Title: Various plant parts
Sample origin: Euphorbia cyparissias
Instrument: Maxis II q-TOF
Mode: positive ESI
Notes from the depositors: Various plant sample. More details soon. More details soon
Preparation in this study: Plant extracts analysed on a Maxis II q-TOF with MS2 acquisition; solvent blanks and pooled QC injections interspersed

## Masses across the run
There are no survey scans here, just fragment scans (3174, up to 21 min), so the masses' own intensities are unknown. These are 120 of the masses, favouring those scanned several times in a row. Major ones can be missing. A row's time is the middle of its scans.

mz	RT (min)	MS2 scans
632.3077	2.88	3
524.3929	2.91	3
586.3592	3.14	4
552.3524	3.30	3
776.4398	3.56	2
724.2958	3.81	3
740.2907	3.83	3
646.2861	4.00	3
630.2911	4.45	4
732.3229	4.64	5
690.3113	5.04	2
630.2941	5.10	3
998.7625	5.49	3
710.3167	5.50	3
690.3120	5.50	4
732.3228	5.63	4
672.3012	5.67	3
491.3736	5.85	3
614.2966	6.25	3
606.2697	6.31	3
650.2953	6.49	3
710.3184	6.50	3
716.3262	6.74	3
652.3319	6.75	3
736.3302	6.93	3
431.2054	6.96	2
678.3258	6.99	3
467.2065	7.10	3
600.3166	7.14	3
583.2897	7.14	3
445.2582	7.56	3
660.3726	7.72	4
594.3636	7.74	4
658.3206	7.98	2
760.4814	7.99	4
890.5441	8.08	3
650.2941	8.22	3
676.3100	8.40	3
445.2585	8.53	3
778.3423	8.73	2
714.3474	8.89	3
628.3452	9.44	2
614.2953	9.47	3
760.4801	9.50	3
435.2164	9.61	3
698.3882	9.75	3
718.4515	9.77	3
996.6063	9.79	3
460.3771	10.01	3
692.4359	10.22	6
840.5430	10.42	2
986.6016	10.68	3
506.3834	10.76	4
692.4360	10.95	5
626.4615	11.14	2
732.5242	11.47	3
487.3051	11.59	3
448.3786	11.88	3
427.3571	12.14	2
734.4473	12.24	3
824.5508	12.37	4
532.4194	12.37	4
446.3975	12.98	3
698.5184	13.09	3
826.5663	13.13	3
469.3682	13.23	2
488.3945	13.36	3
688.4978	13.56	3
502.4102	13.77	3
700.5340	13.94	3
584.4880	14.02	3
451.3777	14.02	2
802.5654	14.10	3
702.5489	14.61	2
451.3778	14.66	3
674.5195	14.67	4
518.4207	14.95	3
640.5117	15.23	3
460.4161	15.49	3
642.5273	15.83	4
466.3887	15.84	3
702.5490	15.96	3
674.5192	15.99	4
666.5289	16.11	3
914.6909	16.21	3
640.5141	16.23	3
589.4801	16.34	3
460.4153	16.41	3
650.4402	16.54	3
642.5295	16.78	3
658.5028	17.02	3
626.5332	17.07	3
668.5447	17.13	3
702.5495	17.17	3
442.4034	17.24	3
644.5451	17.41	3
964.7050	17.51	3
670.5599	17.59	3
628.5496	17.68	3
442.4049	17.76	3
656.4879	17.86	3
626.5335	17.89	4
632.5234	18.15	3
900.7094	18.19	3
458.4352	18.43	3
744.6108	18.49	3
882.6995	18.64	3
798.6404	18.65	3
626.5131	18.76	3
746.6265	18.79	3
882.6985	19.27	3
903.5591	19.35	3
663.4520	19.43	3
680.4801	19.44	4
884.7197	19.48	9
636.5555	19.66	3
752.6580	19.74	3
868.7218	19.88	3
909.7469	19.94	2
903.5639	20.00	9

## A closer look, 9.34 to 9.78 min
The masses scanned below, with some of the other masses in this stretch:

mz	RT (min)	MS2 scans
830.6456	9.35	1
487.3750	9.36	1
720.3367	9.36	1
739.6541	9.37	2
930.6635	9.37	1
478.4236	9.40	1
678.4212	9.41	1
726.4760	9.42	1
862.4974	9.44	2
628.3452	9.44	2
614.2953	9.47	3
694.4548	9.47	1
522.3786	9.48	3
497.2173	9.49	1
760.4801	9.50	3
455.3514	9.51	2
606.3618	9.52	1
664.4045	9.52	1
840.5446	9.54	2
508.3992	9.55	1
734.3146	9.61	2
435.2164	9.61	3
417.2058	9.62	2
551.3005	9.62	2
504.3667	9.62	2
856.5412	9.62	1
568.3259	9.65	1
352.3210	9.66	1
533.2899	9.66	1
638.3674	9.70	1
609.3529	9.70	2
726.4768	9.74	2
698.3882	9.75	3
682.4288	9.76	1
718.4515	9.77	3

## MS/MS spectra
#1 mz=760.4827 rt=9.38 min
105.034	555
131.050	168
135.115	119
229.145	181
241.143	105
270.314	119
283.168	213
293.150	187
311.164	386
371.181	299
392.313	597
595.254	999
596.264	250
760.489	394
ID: Ion formula probably C39H70NO13+. A better scan would help confirm this.
Peaks:
- 760.489 C39H70NO13+ (precursor)
- 392.313 C24H42NO3+
- 311.164 C20H23O3+
- 293.150 C20H21O2+
- 283.168 C19H23O2+
- 270.314 C18H40N+
- 241.143 C13H21O4+
- 229.145 C12H21O4+
- 135.115 C10H15+
- 131.050 C9H7O+
- 105.034 C7H5O+

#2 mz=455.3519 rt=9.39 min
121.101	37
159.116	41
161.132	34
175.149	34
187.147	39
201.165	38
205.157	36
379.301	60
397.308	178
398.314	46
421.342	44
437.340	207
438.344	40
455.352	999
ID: The ion is C30H47O3+.
Peaks:
- 455.352 C30H47O3+ (precursor)
- 437.340 C30H45O2+ loss of H2O
- 397.308 C27H41O2+ loss of C3H6O
- 379.301 C27H39O+ loss of C3H8O2
- 205.157 C14H21O+
- 201.165 C15H21+
- 187.147 C14H19+
- 175.149 C13H19+
- 161.132 C12H17+
- 159.116 C12H15+

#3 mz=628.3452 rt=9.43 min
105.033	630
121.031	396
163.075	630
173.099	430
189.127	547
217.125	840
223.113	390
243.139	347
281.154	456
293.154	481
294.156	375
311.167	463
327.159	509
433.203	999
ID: Ion formula probably C35H50NO9+. Class: Prenol lipids. A better scan would help confirm this.
Peaks:
- 327.159 C20H23O4+
- 294.156 C12H24NO7+
- 293.154 C20H21O2+
- 281.154 C19H21O2+
- 243.139 C16H19O2+
- 223.113 C16H15O+
- 189.127 C13H17O+
- 163.075 C10H11O2+
- 105.033 C7H5O+

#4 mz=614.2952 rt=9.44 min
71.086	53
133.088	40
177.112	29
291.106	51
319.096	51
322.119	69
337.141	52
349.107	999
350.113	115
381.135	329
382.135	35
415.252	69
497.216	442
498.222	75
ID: Ion formula probably C31H45NNaO10+. This ion alone may not settle the call.
Peaks:
- 415.252 C18H39O10+ loss of C13H6NNa
- 381.135 C20H22NaO6+
- 71.086 C5H11+

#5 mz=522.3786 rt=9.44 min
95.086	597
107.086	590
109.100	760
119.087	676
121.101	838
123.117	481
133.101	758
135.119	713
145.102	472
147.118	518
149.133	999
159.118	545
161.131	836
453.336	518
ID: Ion formula probably C30H52NO6+.
Peaks:
- 161.131 C12H17+
- 159.118 C12H15+
- 149.133 C11H17+
- 147.118 C11H15+
- 145.102 C11H13+
- 123.117 C9H15+
- 109.100 C8H13+
- 107.086 C8H11+
- 95.086 C7H11+

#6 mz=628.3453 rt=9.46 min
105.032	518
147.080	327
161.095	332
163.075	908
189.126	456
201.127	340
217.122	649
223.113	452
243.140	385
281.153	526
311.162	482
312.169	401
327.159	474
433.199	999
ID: Likely formula C35H46O9 ([M+NH4]+, ion C35H50NO9+). Class: Prenol lipids. A better scan would help confirm this.
Peaks:
- 327.159 C20H23O4+
- 311.162 C20H23O3+
- 281.153 C19H21O2+
- 243.140 C16H19O2+
- 223.113 C16H15O+
- 217.122 C14H17O2+
- 201.127 C14H17O+
- 189.126 C13H17O+
- 163.075 C10H11O2+
- 161.095 C11H13O+
- 147.080 C10H11O+
- 105.032 C7H5O+

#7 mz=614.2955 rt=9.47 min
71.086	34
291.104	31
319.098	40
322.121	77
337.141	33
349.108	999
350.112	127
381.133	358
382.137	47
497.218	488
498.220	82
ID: Ion formula probably C31H45NNaO10+. This ion alone may not settle the call.
Peaks:
- 381.133 C20H22NaO6+

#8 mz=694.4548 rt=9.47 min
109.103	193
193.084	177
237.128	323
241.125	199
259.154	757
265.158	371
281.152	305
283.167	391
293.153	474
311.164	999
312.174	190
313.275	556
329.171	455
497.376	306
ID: Low-mass fragments fit 109.103 C8H13+. Candidate ion formulas, none certain: C38H64NO10+, score 0.12. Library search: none.

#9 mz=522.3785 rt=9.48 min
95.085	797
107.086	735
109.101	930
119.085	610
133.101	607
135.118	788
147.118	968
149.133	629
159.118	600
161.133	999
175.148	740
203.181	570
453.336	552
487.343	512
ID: Likely formula C30H48O6 ([M+NH4]+, ion C30H52NO6+).
Peaks:
- 487.343 C30H47O5+ loss of H2O + NH3
- 203.181 C15H23+
- 175.148 C13H19+
- 161.133 C12H17+
- 159.118 C12H15+
- 149.133 C11H17+
- 147.118 C11H15+
- 135.118 C10H15+
- 119.085 C9H11+
- 109.101 C8H13+
- 107.086 C8H11+
- 95.085 C7H11+

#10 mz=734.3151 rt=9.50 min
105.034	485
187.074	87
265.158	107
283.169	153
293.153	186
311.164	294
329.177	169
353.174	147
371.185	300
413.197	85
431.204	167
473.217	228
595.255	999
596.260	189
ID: Tentatively C=C1C(OC(C)=O)C(OC(=O)c2ccccc2)C(=O)C(C)(C)C=CC(C)C(=O)C2(OC(C)=O)CC(C)C(OC(C)=O)C2C1OC(=O)c1ccccc1 or a related isomer (C40H44O12, [M+NH4]+).
Peaks:
- 595.255 C33H39O10+ loss of C7H9NO2
- 473.217 C26H33O8+
- 371.185 C22H27O5+
- 353.174 C22H25O4+
- 311.164 C20H23O3+
- 293.153 C20H21O2+
- 283.169 C19H23O2+
- 265.158 C19H21O+
- 187.074 C12H11O2+
- 105.034 C7H5O+

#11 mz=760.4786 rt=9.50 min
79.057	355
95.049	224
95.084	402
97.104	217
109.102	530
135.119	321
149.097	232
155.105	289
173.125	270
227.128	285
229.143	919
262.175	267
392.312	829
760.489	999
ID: Ion formula probably C39H70NO13+. A better scan would help confirm this.
Peaks:
- 760.489 C39H70NO13+ (precursor)
- 229.143 C12H21O4+
- 227.128 C12H19O4+
- 155.105 C9H15O2+
- 149.097 C10H13O+
- 109.102 C8H13+
- 95.084 C7H11+
- 95.049 C6H7O+

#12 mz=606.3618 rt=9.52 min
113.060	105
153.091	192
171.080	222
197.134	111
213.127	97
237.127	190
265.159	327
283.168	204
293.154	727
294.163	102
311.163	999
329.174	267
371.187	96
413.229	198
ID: Candidate ion formulas, none certain: C33H52NO9+, score 0.13. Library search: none.

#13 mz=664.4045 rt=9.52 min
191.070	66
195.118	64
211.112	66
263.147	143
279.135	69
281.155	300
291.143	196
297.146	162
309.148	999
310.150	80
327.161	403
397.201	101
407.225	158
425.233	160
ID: Ion formula probably C36H58NO10+.
Peaks:
- 425.233 C19H37O10+
- 407.225 C19H35O9+
- 309.148 C20H21O3+
- 297.146 C19H21O3+
- 291.143 C13H23O7+
- 281.155 C19H21O2+
- 279.135 C19H19O2+
- 263.147 C12H23O6+
- 211.112 C15H15O+
- 195.118 C15H15+
- 191.070 C11H11O3+

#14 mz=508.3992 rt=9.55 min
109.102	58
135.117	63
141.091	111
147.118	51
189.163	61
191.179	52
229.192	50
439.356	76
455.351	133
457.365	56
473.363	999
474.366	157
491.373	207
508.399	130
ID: Likely formula C30H50O5 ([M+NH4]+, ion C30H54NO5+).
Peaks:
- 508.399 C30H54NO5+ (precursor)
- 491.373 C30H51O5+ loss of NH3
- 473.363 C30H49O4+ loss of H2O + NH3
- 455.351 C30H47O3+ loss of 2 H2O + NH3
- 229.192 C17H25+
- 191.179 C14H23+
- 189.163 C14H21+
- 147.118 C11H15+
- 141.091 C8H13O2+
- 135.117 C10H15+
- 109.102 C8H13+

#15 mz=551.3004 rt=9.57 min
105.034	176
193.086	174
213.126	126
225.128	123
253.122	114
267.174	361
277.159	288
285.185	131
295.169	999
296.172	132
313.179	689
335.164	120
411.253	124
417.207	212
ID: Likely formula C33H42O7 ([M+H]+, ion C33H43O7+).
Peaks:
- 417.207 C27H29O4+ loss of C6H14O3
- 411.253 C26H35O4+ loss of C7H8O3
- 335.164 C22H23O3+
- 313.179 C20H25O3+
- 295.169 C20H23O2+
- 285.185 C19H25O2+
- 277.159 C20H21O+
- 267.174 C19H23O+
- 253.122 C17H17O2+
- 225.128 C16H17O+
- 213.126 C15H17O+
- 193.086 C11H13O3+
- 105.034 C7H5O+

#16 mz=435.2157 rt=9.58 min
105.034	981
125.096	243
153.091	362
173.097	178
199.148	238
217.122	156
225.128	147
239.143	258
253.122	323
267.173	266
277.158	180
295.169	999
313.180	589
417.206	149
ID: The ion is C27H31O5+.
Peaks:
- 417.206 C27H29O4+ loss of H2O
- 313.180 C20H25O3+ loss of C7H6O2
- 295.169 C20H23O2+ loss of C7H8O3
- 277.158 C20H21O+ loss of C7H10O4
- 267.173 C19H23O+ loss of C8H8O4
- 253.122 C17H17O2+ loss of C10H14O3
- 239.143 C17H19O+ loss of C10H12O4
- 225.128 C16H17O+
- 217.122 C14H17O2+
- 199.148 C15H19+
- 173.097 C12H13O+
- 153.091 C9H13O2+
- 125.096 C8H13O+
- 105.034 C7H5O+

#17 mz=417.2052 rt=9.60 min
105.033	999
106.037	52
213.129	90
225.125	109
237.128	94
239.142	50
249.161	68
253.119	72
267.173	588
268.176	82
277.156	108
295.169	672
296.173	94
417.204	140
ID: The ion is C27H29O4+.
Peaks:
- 417.204 C27H29O4+ (precursor)
- 295.169 C20H23O2+ loss of C7H6O2
- 277.156 C20H21O+ loss of C7H8O3
- 267.173 C19H23O+ loss of C8H6O3
- 253.119 C17H17O2+ loss of C10H12O2
- 249.161 C19H21+ loss of C8H8O4
- 239.142 C17H19O+ loss of C10H10O3
- 237.128 C17H17O+ loss of C10H12O3
- 225.125 C16H17O+ loss of C11H12O3
- 213.129 C15H17O+
- 105.033 C7H5O+

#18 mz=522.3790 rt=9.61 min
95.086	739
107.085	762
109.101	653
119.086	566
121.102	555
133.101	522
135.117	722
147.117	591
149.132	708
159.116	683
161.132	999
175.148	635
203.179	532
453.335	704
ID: Likely formula C30H48O6 ([M+NH4]+, ion C30H52NO6+).
Peaks:
- 203.179 C15H23+
- 175.148 C13H19+
- 161.132 C12H17+
- 159.116 C12H15+
- 149.132 C11H17+
- 147.117 C11H15+
- 135.117 C10H15+
- 119.086 C9H11+
- 109.101 C8H13+
- 107.085 C8H11+
- 95.086 C7H11+

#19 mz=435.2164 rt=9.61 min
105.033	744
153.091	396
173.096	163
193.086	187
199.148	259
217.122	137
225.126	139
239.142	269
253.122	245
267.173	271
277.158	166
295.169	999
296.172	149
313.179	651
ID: The ion is C27H31O5+.
Peaks:
- 313.179 C20H25O3+ loss of C7H6O2
- 295.169 C20H23O2+ loss of C7H8O3
- 277.158 C20H21O+ loss of C7H10O4
- 267.173 C19H23O+ loss of C8H8O4
- 253.122 C17H17O2+ loss of C10H14O3
- 239.142 C17H19O+ loss of C10H12O4
- 225.126 C16H17O+
- 217.122 C14H17O2+
- 199.148 C15H19+
- 193.086 C11H13O3+
- 173.096 C12H13O+
- 153.091 C9H13O2+
- 105.033 C7H5O+

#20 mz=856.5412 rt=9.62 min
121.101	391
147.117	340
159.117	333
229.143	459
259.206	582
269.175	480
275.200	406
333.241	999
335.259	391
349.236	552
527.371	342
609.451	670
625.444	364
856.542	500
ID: Formula: undetermined. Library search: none.

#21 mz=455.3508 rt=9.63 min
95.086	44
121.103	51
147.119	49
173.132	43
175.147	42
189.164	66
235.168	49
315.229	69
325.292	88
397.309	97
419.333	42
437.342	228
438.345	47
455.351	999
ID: The ion is C30H47O3+.
Peaks:
- 455.351 C30H47O3+ (precursor)
- 437.342 C30H45O2+ loss of H2O
- 419.333 C30H43O+ loss of 2 H2O
- 397.309 C27H41O2+ loss of C3H6O
- 325.292 C24H37+ loss of C6H10O3
- 315.229 C21H31O2+ loss of C9H16O
- 235.168 C15H23O2+
- 189.164 C14H21+
- 175.147 C13H19+
- 173.132 C13H17+
- 95.086 C7H11+

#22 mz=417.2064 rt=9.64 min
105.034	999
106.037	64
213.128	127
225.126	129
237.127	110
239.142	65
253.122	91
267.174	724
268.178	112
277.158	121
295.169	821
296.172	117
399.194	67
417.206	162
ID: The ion is C27H29O4+.
Peaks:
- 417.206 C27H29O4+ (precursor)
- 399.194 C27H27O3+ loss of H2O
- 295.169 C20H23O2+ loss of C7H6O2
- 277.158 C20H21O+ loss of C7H8O3
- 267.174 C19H23O+ loss of C8H6O3
- 253.122 C17H17O2+ loss of C10H12O2
- 239.142 C17H19O+ loss of C10H10O3
- 237.127 C17H17O+ loss of C10H12O3
- 225.126 C16H17O+ loss of C11H12O3
- 213.128 C15H17O+
- 105.034 C7H5O+

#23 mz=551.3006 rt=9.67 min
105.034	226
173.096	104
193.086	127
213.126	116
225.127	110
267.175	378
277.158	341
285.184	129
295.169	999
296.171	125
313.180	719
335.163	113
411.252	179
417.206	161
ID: Likely formula C33H42O7 ([M+H]+, ion C33H43O7+). Class: Prenol lipids.
Peaks:
- 417.206 C27H29O4+ loss of C6H14O3
- 411.252 C26H35O4+ loss of C7H8O3
- 335.163 C22H23O3+
- 313.180 C20H25O3+
- 295.169 C20H23O2+
- 285.184 C19H25O2+
- 277.158 C20H21O+
- 267.175 C19H23O+
- 225.127 C16H17O+
- 213.126 C15H17O+
- 193.086 C11H13O3+
- 173.096 C12H13O+
- 105.034 C7H5O+

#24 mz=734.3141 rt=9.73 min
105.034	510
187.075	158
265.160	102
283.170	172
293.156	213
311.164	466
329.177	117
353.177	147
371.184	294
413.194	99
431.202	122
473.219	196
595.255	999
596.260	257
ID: Likely formula C40H44O12 ([M+NH4]+, ion C40H48NO12+).
Peaks:
- 595.255 C33H39O10+ loss of C7H9NO2
- 473.219 C26H33O8+
- 413.194 C24H29O6+
- 371.184 C22H27O5+
- 311.164 C20H23O3+
- 283.170 C19H23O2+
- 265.160 C19H21O+
- 187.075 C12H11O2+
- 105.034 C7H5O+

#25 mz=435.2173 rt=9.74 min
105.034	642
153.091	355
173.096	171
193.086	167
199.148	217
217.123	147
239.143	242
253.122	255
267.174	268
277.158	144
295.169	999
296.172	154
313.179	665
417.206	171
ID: The ion is C27H31O5+.
Peaks:
- 417.206 C27H29O4+ loss of H2O
- 313.179 C20H25O3+ loss of C7H6O2
- 295.169 C20H23O2+ loss of C7H8O3
- 277.158 C20H21O+ loss of C7H10O4
- 267.174 C19H23O+ loss of C8H8O4
- 253.122 C17H17O2+ loss of C10H14O3
- 239.143 C17H19O+ loss of C10H12O4
- 217.123 C14H17O2+
- 199.148 C15H19+
- 193.086 C11H13O3+
- 173.096 C12H13O+
- 153.091 C9H13O2+
- 105.034 C7H5O+

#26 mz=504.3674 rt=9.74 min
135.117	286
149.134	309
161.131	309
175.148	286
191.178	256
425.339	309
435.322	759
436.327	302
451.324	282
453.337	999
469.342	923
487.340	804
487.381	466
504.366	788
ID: Ion formula probably C30H50NO5+.
Peaks:
- 504.366 C30H50NO5+ (precursor)
- 487.340 C30H47O5+ loss of NH3
- 451.324 C30H43O3+ loss of 2 H2O + NH3
- 425.339 C29H45O2+ loss of CH5NO3
- 191.178 C14H23+
- 175.148 C13H19+
- 161.131 C12H17+
- 149.134 C11H17+
- 135.117 C10H15+

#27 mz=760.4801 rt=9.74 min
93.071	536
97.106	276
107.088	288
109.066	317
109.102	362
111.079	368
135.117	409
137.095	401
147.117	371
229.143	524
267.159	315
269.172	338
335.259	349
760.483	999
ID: Low-mass fragments fit 109.102 C8H13+, 93.071 C7H9+. Formula: undetermined. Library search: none.

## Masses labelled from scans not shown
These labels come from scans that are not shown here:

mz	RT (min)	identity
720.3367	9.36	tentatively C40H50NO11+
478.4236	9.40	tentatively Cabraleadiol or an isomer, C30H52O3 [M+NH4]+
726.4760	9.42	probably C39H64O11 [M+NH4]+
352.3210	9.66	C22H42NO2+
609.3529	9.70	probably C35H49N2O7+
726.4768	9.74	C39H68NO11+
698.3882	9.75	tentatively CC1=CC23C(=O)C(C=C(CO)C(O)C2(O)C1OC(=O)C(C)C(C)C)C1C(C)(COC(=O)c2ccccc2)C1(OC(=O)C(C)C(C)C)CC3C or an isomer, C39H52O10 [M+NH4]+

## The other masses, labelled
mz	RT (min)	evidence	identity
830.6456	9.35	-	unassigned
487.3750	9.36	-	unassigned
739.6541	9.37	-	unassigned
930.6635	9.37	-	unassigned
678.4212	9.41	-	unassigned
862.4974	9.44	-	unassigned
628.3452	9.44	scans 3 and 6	probably C35H46O9 [M+NH4]+
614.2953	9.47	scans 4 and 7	tentatively C31H45NNaO10+
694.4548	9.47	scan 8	unassigned
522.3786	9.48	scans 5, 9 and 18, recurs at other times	probably C30H48O6 [M+NH4]+ (perhaps background, or a peak's tail)
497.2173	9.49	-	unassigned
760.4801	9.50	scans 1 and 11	tentatively C39H70NO13+
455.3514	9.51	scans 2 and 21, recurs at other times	C30H47O3+ (perhaps background, or a peak's tail)
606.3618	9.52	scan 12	unassigned
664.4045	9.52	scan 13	tentatively C36H58NO10+
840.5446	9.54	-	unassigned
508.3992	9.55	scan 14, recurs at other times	probably C30H50O5 [M+NH4]+ (perhaps background, or a peak's tail)
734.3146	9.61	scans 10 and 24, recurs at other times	tentatively C=C1C(OC(C)=O)C(OC(=O)c2ccccc2)C(=O)C(C)(C)C=CC(C)C(=O)C2(OC(C)=O)CC(C)C(OC(C)=O)C2C1OC(=O)c1ccccc1 or an isomer, C40H44O12 [M+NH4]+ (perhaps background, or a peak's tail)
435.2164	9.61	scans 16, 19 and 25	C27H31O5+
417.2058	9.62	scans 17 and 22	C27H29O4+
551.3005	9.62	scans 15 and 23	probably C33H42O7 [M+H]+
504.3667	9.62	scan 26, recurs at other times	tentatively C30H50NO5+ (perhaps background, or a peak's tail)
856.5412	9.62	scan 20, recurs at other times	unassigned (perhaps background, or a peak's tail)
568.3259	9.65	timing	probably [M+NH4]+ of the molecule that gives 551.3005 (C33H42O7)
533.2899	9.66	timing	probably [M+H-H2O]+ of the molecule that gives 551.3005 (C33H42O7)
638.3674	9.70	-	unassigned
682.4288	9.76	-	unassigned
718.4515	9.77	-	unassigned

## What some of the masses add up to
- At 9.62 min, 3 masses probably come from one molecule, C33H42O7: 551.3005 [M+H]+, 568.3259 [M+NH4]+ and 533.2899 [M+H-H2O]+.